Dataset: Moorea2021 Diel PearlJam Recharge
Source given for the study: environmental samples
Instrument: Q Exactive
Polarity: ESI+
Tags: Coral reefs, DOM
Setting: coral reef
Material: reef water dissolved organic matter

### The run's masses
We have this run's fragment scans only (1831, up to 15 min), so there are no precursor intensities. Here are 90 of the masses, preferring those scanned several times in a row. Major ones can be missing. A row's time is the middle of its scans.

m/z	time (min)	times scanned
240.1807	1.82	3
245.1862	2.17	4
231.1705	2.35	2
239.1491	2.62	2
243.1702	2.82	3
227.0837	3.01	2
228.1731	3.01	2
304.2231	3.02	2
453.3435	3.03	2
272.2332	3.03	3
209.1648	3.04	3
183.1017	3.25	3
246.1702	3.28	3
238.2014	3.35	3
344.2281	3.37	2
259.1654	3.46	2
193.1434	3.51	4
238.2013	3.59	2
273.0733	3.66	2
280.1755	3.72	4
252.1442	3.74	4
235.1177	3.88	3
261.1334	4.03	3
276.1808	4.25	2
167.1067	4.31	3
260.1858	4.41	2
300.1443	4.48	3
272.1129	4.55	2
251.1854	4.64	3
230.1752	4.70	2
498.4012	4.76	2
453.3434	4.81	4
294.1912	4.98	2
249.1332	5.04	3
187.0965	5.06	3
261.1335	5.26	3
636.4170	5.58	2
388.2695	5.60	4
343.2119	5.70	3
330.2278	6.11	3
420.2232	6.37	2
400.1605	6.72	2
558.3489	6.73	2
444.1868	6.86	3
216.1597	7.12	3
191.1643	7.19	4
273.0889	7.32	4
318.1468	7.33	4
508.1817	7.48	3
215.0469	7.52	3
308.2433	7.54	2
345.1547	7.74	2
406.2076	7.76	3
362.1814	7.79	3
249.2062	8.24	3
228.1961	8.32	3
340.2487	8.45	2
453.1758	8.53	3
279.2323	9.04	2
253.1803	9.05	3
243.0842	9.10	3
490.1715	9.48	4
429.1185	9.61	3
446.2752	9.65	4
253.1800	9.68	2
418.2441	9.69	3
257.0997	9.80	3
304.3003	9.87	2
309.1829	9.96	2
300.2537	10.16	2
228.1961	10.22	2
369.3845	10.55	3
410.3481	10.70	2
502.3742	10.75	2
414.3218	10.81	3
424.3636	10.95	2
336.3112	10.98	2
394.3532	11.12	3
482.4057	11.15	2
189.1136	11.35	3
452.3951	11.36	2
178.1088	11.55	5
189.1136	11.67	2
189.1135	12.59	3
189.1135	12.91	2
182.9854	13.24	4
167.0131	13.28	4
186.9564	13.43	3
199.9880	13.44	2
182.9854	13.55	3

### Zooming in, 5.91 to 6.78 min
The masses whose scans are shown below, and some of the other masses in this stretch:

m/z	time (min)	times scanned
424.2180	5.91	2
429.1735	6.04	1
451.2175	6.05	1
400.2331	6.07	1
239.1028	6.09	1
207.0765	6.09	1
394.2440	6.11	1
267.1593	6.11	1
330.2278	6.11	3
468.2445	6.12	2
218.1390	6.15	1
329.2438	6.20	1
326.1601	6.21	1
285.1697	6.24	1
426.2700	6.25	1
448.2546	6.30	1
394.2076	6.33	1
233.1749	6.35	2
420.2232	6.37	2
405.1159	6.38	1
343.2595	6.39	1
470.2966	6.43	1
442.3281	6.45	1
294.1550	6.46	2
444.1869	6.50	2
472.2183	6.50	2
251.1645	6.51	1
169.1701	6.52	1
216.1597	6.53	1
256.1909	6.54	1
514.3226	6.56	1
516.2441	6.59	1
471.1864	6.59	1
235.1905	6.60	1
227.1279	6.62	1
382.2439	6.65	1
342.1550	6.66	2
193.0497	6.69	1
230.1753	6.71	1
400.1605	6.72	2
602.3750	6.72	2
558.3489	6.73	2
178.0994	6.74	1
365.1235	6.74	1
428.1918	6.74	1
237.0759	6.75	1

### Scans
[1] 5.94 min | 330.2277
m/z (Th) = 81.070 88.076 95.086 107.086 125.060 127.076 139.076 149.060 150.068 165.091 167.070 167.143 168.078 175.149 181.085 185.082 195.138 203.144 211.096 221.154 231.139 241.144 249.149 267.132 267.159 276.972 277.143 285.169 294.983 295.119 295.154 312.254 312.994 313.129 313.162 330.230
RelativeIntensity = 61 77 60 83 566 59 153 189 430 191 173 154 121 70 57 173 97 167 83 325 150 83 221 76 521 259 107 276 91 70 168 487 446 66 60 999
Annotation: C17H32NO5+; most likely C17H28O5 as [M+NH4]+. No structure assigned. This scan alone may not settle the call.
Fragment ions: m/z 330.230 C17H32NO5+ precursor | m/z 285.169 C15H25O5+ loss of C2H7N | m/z 267.159 C15H23O4+ | m/z 249.149 C15H21O3+ | m/z 241.144 C13H21O4+ loss of C4H11NO | m/z 231.139 C15H19O2+ | m/z 221.154 C14H21O2+ | m/z 203.144 C14H19O+ | m/z 195.138 C12H19O2+ loss of C5H13NO3 | m/z 185.082 C9H13O4+ loss of C8H19NO | m/z 181.085 C10H13O3+ | m/z 175.149 C13H19+ | m/z 168.078 C9H12O3+• | m/z 167.143 C11H19O+ loss of C6H13NO4 | m/z 167.070 C9H11O3+ | m/z 165.091 C10H13O2+ | m/z 150.068 C9H10O2+• | m/z 149.060 C9H9O2+ | m/z 139.076 C8H11O2+ loss of C9H21NO3 | m/z 127.076 C7H11O2+ | m/z 125.060 C7H9O2+ | m/z 107.086 C8H11+ | m/z 95.086 C7H11+ | m/z 81.070 C6H9+

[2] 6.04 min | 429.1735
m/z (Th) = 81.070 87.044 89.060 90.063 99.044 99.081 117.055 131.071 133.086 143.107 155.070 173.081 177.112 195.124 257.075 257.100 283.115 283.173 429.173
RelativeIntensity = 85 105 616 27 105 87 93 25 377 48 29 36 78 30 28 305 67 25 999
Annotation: C18H30NaO10+; most likely C18H30O10 as [M+Na]+. No structure assigned. Another ion of the same compound would help confirm this.
Fragment ions: m/z 429.173 C18H30NaO10+ precursor | m/z 283.115 C12H20NaO6+ loss of C6H10O4 | m/z 257.100 C10H18NaO6+ loss of C8H12O4 | m/z 195.124 C8H19O5+ | m/z 177.112 C8H17O4+ | m/z 173.081 C8H13O4+ | m/z 155.070 C8H11O3+ | m/z 143.107 C8H15O2+ | m/z 133.086 C6H13O3+ | m/z 131.071 C6H11O3+ | m/z 117.055 C5H9O3+ | m/z 99.081 C6H11O+ | m/z 99.044 C5H7O2+ | m/z 89.060 C4H9O2+ | m/z 87.044 C4H7O2+ | m/z 81.070 C6H9+

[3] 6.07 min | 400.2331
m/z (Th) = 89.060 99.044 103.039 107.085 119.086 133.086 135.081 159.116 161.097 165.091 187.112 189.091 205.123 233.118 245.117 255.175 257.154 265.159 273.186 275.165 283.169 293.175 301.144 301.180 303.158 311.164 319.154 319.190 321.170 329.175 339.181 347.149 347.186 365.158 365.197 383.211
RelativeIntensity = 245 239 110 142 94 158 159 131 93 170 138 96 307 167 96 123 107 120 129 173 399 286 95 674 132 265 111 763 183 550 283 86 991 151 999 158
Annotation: C20H34NO7+; most likely C20H30O7 as [M+NH4]+. No structure assigned.
Fragment ions: m/z 365.197 C20H29O6+ loss of H2O + NH3 | m/z 347.186 C20H27O5+ loss of 2 H2O + NH3 | m/z 339.181 C18H27O6+ loss of C2H7NO | m/z 329.175 C20H25O4+ | m/z 321.170 C18H25O5+ | m/z 319.190 C19H27O4+ | m/z 319.154 C18H23O5+ | m/z 311.164 C20H23O3+ | m/z 301.180 C19H25O3+ | m/z 301.144 C18H21O4+ | m/z 293.175 C17H25O4+ loss of C3H9NO3 | m/z 283.169 C19H23O2+ | m/z 275.165 C17H23O3+ | m/z 273.186 C18H25O2+ | m/z 265.159 C19H21O+ | m/z 257.154 C17H21O2+ | m/z 255.175 C18H23O+ | m/z 205.123 C13H17O2+ loss of C7H17NO5 | m/z 189.091 C12H13O2+ | m/z 187.112 C13H15O+ | m/z 165.091 C10H13O2+ | m/z 161.097 C11H13O+ | m/z 159.116 C12H15+ | m/z 135.081 C9H11O+ | m/z 133.086 C6H13O3+ | m/z 119.086 C9H11+ | m/z 107.085 C8H11+ | m/z 103.039 C4H7O3+ | m/z 99.044 C5H7O2+ | m/z 89.060 C4H9O2+

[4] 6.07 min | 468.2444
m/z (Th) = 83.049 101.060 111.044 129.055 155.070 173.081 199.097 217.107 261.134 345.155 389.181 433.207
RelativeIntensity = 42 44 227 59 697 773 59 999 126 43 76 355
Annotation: C20H38NO11+; most likely C20H34O11 as [M+NH4]+. No structure assigned. Likely class: Carboxylic acids and derivatives.
Fragment ions: m/z 433.207 C20H33O10+ loss of H2O + NH3 | m/z 389.181 C18H29O9+ | m/z 261.134 C12H21O6+ | m/z 217.107 C10H17O5+ | m/z 199.097 C10H15O4+ | m/z 173.081 C8H13O4+ | m/z 155.070 C8H11O3+ | m/z 129.055 C6H9O3+ | m/z 111.044 C6H7O2+ | m/z 101.060 C5H9O2+ | m/z 83.049 C5H7O+
Structure candidates for C20H34O11 [M+NH4]+, most likely first: O=C(O)CCCCC(=O)OCCOCCOCCOCCOC(=O)CCCCC(=O)O: 7% | O=C(CCCCC(=O)OCCOCCOC(=O)CCCCC(=O)OCCO)OCCO (in silico): 5% | something else: 88%

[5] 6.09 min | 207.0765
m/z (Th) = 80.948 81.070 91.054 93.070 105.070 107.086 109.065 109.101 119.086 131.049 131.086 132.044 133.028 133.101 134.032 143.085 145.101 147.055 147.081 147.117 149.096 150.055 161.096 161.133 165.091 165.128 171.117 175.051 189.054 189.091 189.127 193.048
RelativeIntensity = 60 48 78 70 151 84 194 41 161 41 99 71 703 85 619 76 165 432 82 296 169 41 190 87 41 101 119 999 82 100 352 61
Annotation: Ion formula probably C10H11N2O3+. Possibly formed in the source.
Fragment ions: m/z 175.051 C9H7N2O2+ loss of CH4O | m/z 150.055 C8H8NO2+ loss of C2H3NO | m/z 147.055 C8H7N2O+ loss of C2H4O2 | m/z 133.028 C8H5O2+ loss of C2H6N2O | m/z 132.044 C8H6NO+ loss of C2H5NO2 | m/z 131.049 C9H7O+ loss of CH4N2O2 | m/z 119.086 C9H11+ loss of CN2O3 | m/z 109.065 C7H9O+ loss of C3H2N2O2 | m/z 107.086 C8H11+ loss of C2N2O3 | m/z 105.070 C8H9+ loss of C2H2N2O3 | m/z 93.070 C7H9+ loss of C3H2N2O3 | m/z 91.054 C7H7+ loss of C3H4N2O3 | m/z 81.070 C6H9+ loss of C4H2N2O3

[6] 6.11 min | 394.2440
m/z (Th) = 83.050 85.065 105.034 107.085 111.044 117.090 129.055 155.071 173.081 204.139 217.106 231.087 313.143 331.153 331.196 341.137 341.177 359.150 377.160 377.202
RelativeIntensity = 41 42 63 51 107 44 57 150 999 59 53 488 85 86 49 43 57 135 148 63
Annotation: Small ions: 155.071 C8H11O3+, 129.055 C6H9O3+, 107.085 C8H11+. No formula scored well. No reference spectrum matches.

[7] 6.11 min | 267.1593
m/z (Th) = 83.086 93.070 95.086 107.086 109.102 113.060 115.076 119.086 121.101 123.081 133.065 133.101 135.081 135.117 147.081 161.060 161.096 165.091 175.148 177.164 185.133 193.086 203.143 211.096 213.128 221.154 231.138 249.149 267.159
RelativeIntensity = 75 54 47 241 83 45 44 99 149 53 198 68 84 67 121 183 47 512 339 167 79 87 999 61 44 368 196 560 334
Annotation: Composition C15H23O4+; not identified further. Likely class: Prenol lipids.
Fragment ions: m/z 267.159 C15H23O4+ precursor | m/z 249.149 C15H21O3+ loss of H2O | m/z 231.138 C15H19O2+ loss of 2 H2O | m/z 221.154 C14H21O2+ loss of CH2O2 | m/z 213.128 C15H17O+ loss of 3 H2O | m/z 211.096 C11H15O4+ loss of C4H8 | m/z 203.143 C14H19O+ loss of CH2O2 + H2O | m/z 193.086 C11H13O3+ loss of C4H10O | m/z 185.133 C14H17+ | m/z 177.164 C13H21+ loss of C2H2O4 | m/z 175.148 C13H19+ loss of C2H4O4 | m/z 165.091 C10H13O2+ loss of C5H10O2 | m/z 161.096 C11H13O+ loss of C4H10O3 | m/z 147.081 C10H11O+ loss of C5H12O3 | m/z 135.117 C10H15+ loss of C5H8O4 | m/z 135.081 C9H11O+ loss of C6H12O3 | m/z 133.101 C10H13+ loss of C5H10O4 | m/z 133.065 C9H9O+ loss of C6H14O3 | m/z 123.081 C8H11O+ loss of C7H12O3 | m/z 121.101 C9H13+ loss of C6H10O4 | m/z 119.086 C9H11+ loss of C6H12O4 | m/z 115.076 C6H11O2+ loss of C9H12O2 | m/z 113.060 C6H9O2+ loss of C9H14O2 | m/z 109.102 C8H13+ loss of C7H10O4 | m/z 107.086 C8H11+ loss of C7H12O4 | m/z 95.086 C7H11+ loss of C8H12O4 | m/z 93.070 C7H9+ loss of C8H14O4 | m/z 83.086 C6H11+ loss of C9H12O4

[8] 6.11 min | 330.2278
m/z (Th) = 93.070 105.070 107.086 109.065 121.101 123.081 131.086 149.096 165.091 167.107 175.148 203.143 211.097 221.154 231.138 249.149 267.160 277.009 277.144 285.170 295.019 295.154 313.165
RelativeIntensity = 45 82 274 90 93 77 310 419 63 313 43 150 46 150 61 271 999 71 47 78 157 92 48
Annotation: C17H32NO5+; most likely C17H28O5 as [M+NH4]+. No structure assigned.
Fragment ions: m/z 285.170 C15H25O5+ loss of C2H7N | m/z 267.160 C15H23O4+ | m/z 249.149 C15H21O3+ | m/z 231.138 C15H19O2+ | m/z 221.154 C14H21O2+ | m/z 203.143 C14H19O+ | m/z 175.148 C13H19+ | m/z 167.107 C10H15O2+ loss of C7H17NO3 | m/z 165.091 C10H13O2+ | m/z 149.096 C10H13O+ | m/z 131.086 C10H11+ | m/z 123.081 C8H11O+ | m/z 121.101 C9H13+ | m/z 109.065 C7H9O+ | m/z 107.086 C8H11+ | m/z 105.070 C8H9+ | m/z 93.070 C7H9+

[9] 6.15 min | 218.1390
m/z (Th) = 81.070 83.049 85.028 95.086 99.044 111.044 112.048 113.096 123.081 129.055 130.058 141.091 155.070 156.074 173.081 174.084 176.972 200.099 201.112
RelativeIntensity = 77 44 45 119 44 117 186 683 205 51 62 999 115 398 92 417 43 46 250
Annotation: C10H20NO4+; most likely C10H16O4 as [M+NH4]+. No structure assigned.
Fragment ions: m/z 201.112 C10H17O4+ loss of NH3 | m/z 173.081 C8H13O4+ loss of C2H7N | m/z 155.070 C8H11O3+ | m/z 141.091 C8H13O2+ loss of C2H7NO2 | m/z 129.055 C6H9O3+ loss of C4H11NO | m/z 123.081 C8H11O+ | m/z 113.096 C7H13O+ loss of C3H7NO3 | m/z 111.044 C6H7O2+ | m/z 99.044 C5H7O2+ loss of C5H13NO2 | m/z 95.086 C7H11+ loss of C3H9NO4 | m/z 85.028 C4H5O2+ loss of C6H15NO2 | m/z 83.049 C5H7O+ loss of C5H13NO3 | m/z 81.070 C6H9+ loss of C4H11NO4

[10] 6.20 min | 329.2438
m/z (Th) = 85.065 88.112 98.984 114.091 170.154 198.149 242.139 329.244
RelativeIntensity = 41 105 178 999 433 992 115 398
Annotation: C17H33N2O4+; most likely C17H32N2O4 as [M+H]+. No structure assigned.
Fragment ions: m/z 329.244 C17H33N2O4+ precursor | m/z 242.139 C12H20NO4+ loss of C5H13N | m/z 198.149 C11H20NO2+ loss of C6H13NO2 | m/z 170.154 C10H20NO+ loss of C7H13NO3 | m/z 114.091 C6H12NO+ | m/z 88.112 C5H14N+ | m/z 85.065 C5H9O+
Structure candidates for C17H32N2O4 [M+H]+, most likely first: CCCCCNC(=O)CCCCC(=O)NCCCCCC(=O)O (in silico): 21% | something else: 79%

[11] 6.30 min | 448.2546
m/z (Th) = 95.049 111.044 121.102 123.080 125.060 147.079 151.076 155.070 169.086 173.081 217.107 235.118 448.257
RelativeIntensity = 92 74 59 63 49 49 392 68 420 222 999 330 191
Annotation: Ion formula probably C19H39NNaO9+. Another ion of the same compound would help confirm this.
Fragment ions: m/z 448.257 C19H39NNaO9+ precursor | m/z 235.118 C10H19O6+ | m/z 217.107 C10H17O5+ | m/z 173.081 C8H13O4+ | m/z 169.086 C9H13O3+ | m/z 155.070 C8H11O3+ | m/z 151.076 C9H11O2+ | m/z 125.060 C7H9O2+ | m/z 123.080 C8H11O+ | m/z 111.044 C6H7O2+ | m/z 95.049 C6H7O+

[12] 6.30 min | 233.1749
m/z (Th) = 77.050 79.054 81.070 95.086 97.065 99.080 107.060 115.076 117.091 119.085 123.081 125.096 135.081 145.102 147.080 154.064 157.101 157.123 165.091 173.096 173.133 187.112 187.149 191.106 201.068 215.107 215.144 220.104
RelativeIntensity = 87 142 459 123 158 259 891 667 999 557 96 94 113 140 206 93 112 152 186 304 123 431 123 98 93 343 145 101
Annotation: The ion at 117.091 would be the monomer if this is a proton-bound dimer. Small ions: 157.123 C9H17O2+, 115.076 C6H11O2+, 107.060 C6H7N2+. No formula scored well. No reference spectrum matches.

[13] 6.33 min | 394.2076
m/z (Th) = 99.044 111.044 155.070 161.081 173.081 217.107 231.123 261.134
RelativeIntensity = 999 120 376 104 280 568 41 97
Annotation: C17H32NO9+; most likely C17H28O9 as [M+NH4]+. No structure assigned.
Fragment ions: m/z 261.134 C12H21O6+ loss of C5H11NO3 | m/z 231.123 C11H19O5+ loss of C6H13NO4 | m/z 217.107 C10H17O5+ loss of C7H15NO4 | m/z 173.081 C8H13O4+ | m/z 161.081 C7H13O4+ | m/z 155.070 C8H11O3+ | m/z 111.044 C6H7O2+ | m/z 99.044 C5H7O2+

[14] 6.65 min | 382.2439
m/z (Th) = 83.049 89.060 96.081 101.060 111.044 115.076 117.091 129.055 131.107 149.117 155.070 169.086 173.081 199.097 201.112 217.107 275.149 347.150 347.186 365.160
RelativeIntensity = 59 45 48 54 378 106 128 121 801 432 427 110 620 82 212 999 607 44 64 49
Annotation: C17H36NO8+; most likely C17H32O8 as [M+NH4]+. No structure assigned.
Fragment ions: m/z 201.112 C10H17O4+ | m/z 199.097 C10H15O4+ | m/z 173.081 C8H13O4+ | m/z 169.086 C9H13O3+ | m/z 155.070 C8H11O3+ | m/z 149.117 C7H17O3+ | m/z 131.107 C7H15O2+ | m/z 129.055 C6H9O3+ | m/z 117.091 C6H13O2+ | m/z 115.076 C6H11O2+ | m/z 111.044 C6H7O2+ | m/z 101.060 C5H9O2+ | m/z 89.060 C4H9O2+ | m/z 83.049 C5H7O+

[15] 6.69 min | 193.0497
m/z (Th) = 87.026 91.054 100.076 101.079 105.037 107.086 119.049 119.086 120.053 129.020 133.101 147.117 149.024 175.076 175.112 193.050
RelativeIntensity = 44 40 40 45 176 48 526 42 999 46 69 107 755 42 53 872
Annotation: Ion formula probably C10H9O4+. Possibly formed in the source.

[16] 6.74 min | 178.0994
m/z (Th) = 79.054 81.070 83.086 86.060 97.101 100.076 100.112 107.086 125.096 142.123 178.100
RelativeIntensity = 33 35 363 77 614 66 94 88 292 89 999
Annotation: Tentatively 8-chlorooctanamide, NC(=O)CCCCCCCCl (C8H16ClNO, [M+H]+).
Fragment ions: m/z 178.100 C8H17ClNO+ precursor | m/z 142.123 C8H16NO+ loss of HCl | m/z 100.112 C6H14N+ loss of C2H3ClO | m/z 100.076 C5H10NO+ loss of C3H7Cl | m/z 97.101 C7H13+ loss of CH4ClNO | m/z 86.060 C4H8NO+ loss of C4H9Cl | m/z 83.086 C6H11+ loss of C2H6ClNO | m/z 81.070 C6H9+ | m/z 79.054 C6H7+
Structure candidates for C8H16ClNO [M+H]+, most likely first: 8-chlorooctanamide, NC(=O)CCCCCCCCl: 64% | something else: 36%

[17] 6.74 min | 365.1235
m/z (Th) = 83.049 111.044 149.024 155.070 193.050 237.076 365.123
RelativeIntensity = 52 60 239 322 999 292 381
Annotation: [M+H]+ of C18H20O8; a weak lead is O=C1CCCCC(=O)OCCOC(=O)c2cccc(c2)C(=O)OCCO1 or something close to it.
Fragment ions: m/z 365.123 C18H21O8+ precursor | m/z 237.076 C12H13O5+ loss of C6H8O3 | m/z 193.050 C10H9O4+ loss of C8H12O4 | m/z 155.070 C8H11O3+ | m/z 149.024 C8H5O3+ | m/z 111.044 C6H7O2+ | m/z 83.049 C5H7O+
Structure candidates for C18H20O8 [M+H]+, most likely first: O=C1CCCCC(=O)OCCOC(=O)c2cccc(c2)C(=O)OCCO1: 18% | O=C1CCCCC(=O)OCCOC(=O)c2ccccc2C(=O)OCCO1 (in silico): 4% | something else: 78%

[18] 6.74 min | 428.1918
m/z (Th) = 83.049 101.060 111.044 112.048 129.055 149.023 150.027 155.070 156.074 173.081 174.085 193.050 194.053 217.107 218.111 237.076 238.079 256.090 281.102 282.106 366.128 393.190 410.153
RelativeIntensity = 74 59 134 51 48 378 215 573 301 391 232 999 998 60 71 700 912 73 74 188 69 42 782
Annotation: Ion formula probably C20H30NO9+. This scan alone may not settle the call. Some main peaks are unassigned, so the spectrum may be mixed.

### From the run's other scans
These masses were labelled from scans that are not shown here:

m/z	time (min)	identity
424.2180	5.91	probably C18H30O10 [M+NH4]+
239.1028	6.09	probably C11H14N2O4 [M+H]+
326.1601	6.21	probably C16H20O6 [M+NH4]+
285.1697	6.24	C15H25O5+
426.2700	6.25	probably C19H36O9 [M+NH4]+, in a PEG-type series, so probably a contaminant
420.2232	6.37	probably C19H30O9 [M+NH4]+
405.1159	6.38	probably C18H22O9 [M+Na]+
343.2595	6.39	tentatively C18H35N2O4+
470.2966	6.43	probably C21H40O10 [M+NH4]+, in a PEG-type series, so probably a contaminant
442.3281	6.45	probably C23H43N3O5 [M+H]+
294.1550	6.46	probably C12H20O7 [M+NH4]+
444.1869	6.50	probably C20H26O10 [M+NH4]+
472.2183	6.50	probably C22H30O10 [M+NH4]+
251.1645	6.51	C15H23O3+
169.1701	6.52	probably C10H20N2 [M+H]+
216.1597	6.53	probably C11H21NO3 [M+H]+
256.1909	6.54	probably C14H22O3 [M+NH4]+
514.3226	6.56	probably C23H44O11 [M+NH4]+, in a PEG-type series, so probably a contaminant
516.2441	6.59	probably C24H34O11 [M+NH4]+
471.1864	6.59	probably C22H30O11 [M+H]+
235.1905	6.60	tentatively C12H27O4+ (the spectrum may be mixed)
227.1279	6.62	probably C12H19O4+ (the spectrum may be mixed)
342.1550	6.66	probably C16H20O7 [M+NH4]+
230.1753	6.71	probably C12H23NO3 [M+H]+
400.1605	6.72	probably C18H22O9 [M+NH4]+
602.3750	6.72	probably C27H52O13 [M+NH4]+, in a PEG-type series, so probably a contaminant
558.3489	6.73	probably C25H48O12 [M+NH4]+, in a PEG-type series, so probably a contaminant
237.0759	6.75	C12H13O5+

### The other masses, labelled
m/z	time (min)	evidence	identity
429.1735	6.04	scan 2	probably C18H30O10 [M+Na]+
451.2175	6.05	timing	probably [M+H]+ of the molecule that gives 468.2445 (C20H34O11)
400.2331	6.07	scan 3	probably C20H30O7 [M+NH4]+
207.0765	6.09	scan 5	tentatively C10H11N2O3+
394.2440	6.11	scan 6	not assigned
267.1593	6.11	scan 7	C15H23O4+
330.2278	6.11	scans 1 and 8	probably C17H28O5 [M+NH4]+
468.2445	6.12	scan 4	probably C20H34O11 [M+NH4]+
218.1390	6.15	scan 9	probably C10H16O4 [M+NH4]+
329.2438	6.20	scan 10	probably C17H32N2O4 [M+H]+
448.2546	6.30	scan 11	tentatively C19H39NNaO9+
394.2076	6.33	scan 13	probably C17H28O9 [M+NH4]+
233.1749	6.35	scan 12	not assigned
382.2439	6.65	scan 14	probably C17H32O8 [M+NH4]+, in a PEG-type series, so probably a contaminant
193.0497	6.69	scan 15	tentatively C10H9O4+
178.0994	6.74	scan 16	tentatively 8-chlorooctanamide, C8H16ClNO [M+H]+
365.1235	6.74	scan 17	tentatively O=C1CCCCC(=O)OCCOC(=O)c2cccc(c2)C(=O)OCCO1 or an isomer, C18H20O8 [M+H]+, usually a lab contaminant
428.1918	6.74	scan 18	tentatively C20H30NO9+ (the spectrum may be mixed)

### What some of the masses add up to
- At 6.12 min, 2 masses probably come from one molecule, C20H34O11: 468.2445 [M+NH4]+ and 451.2175 [M+H]+.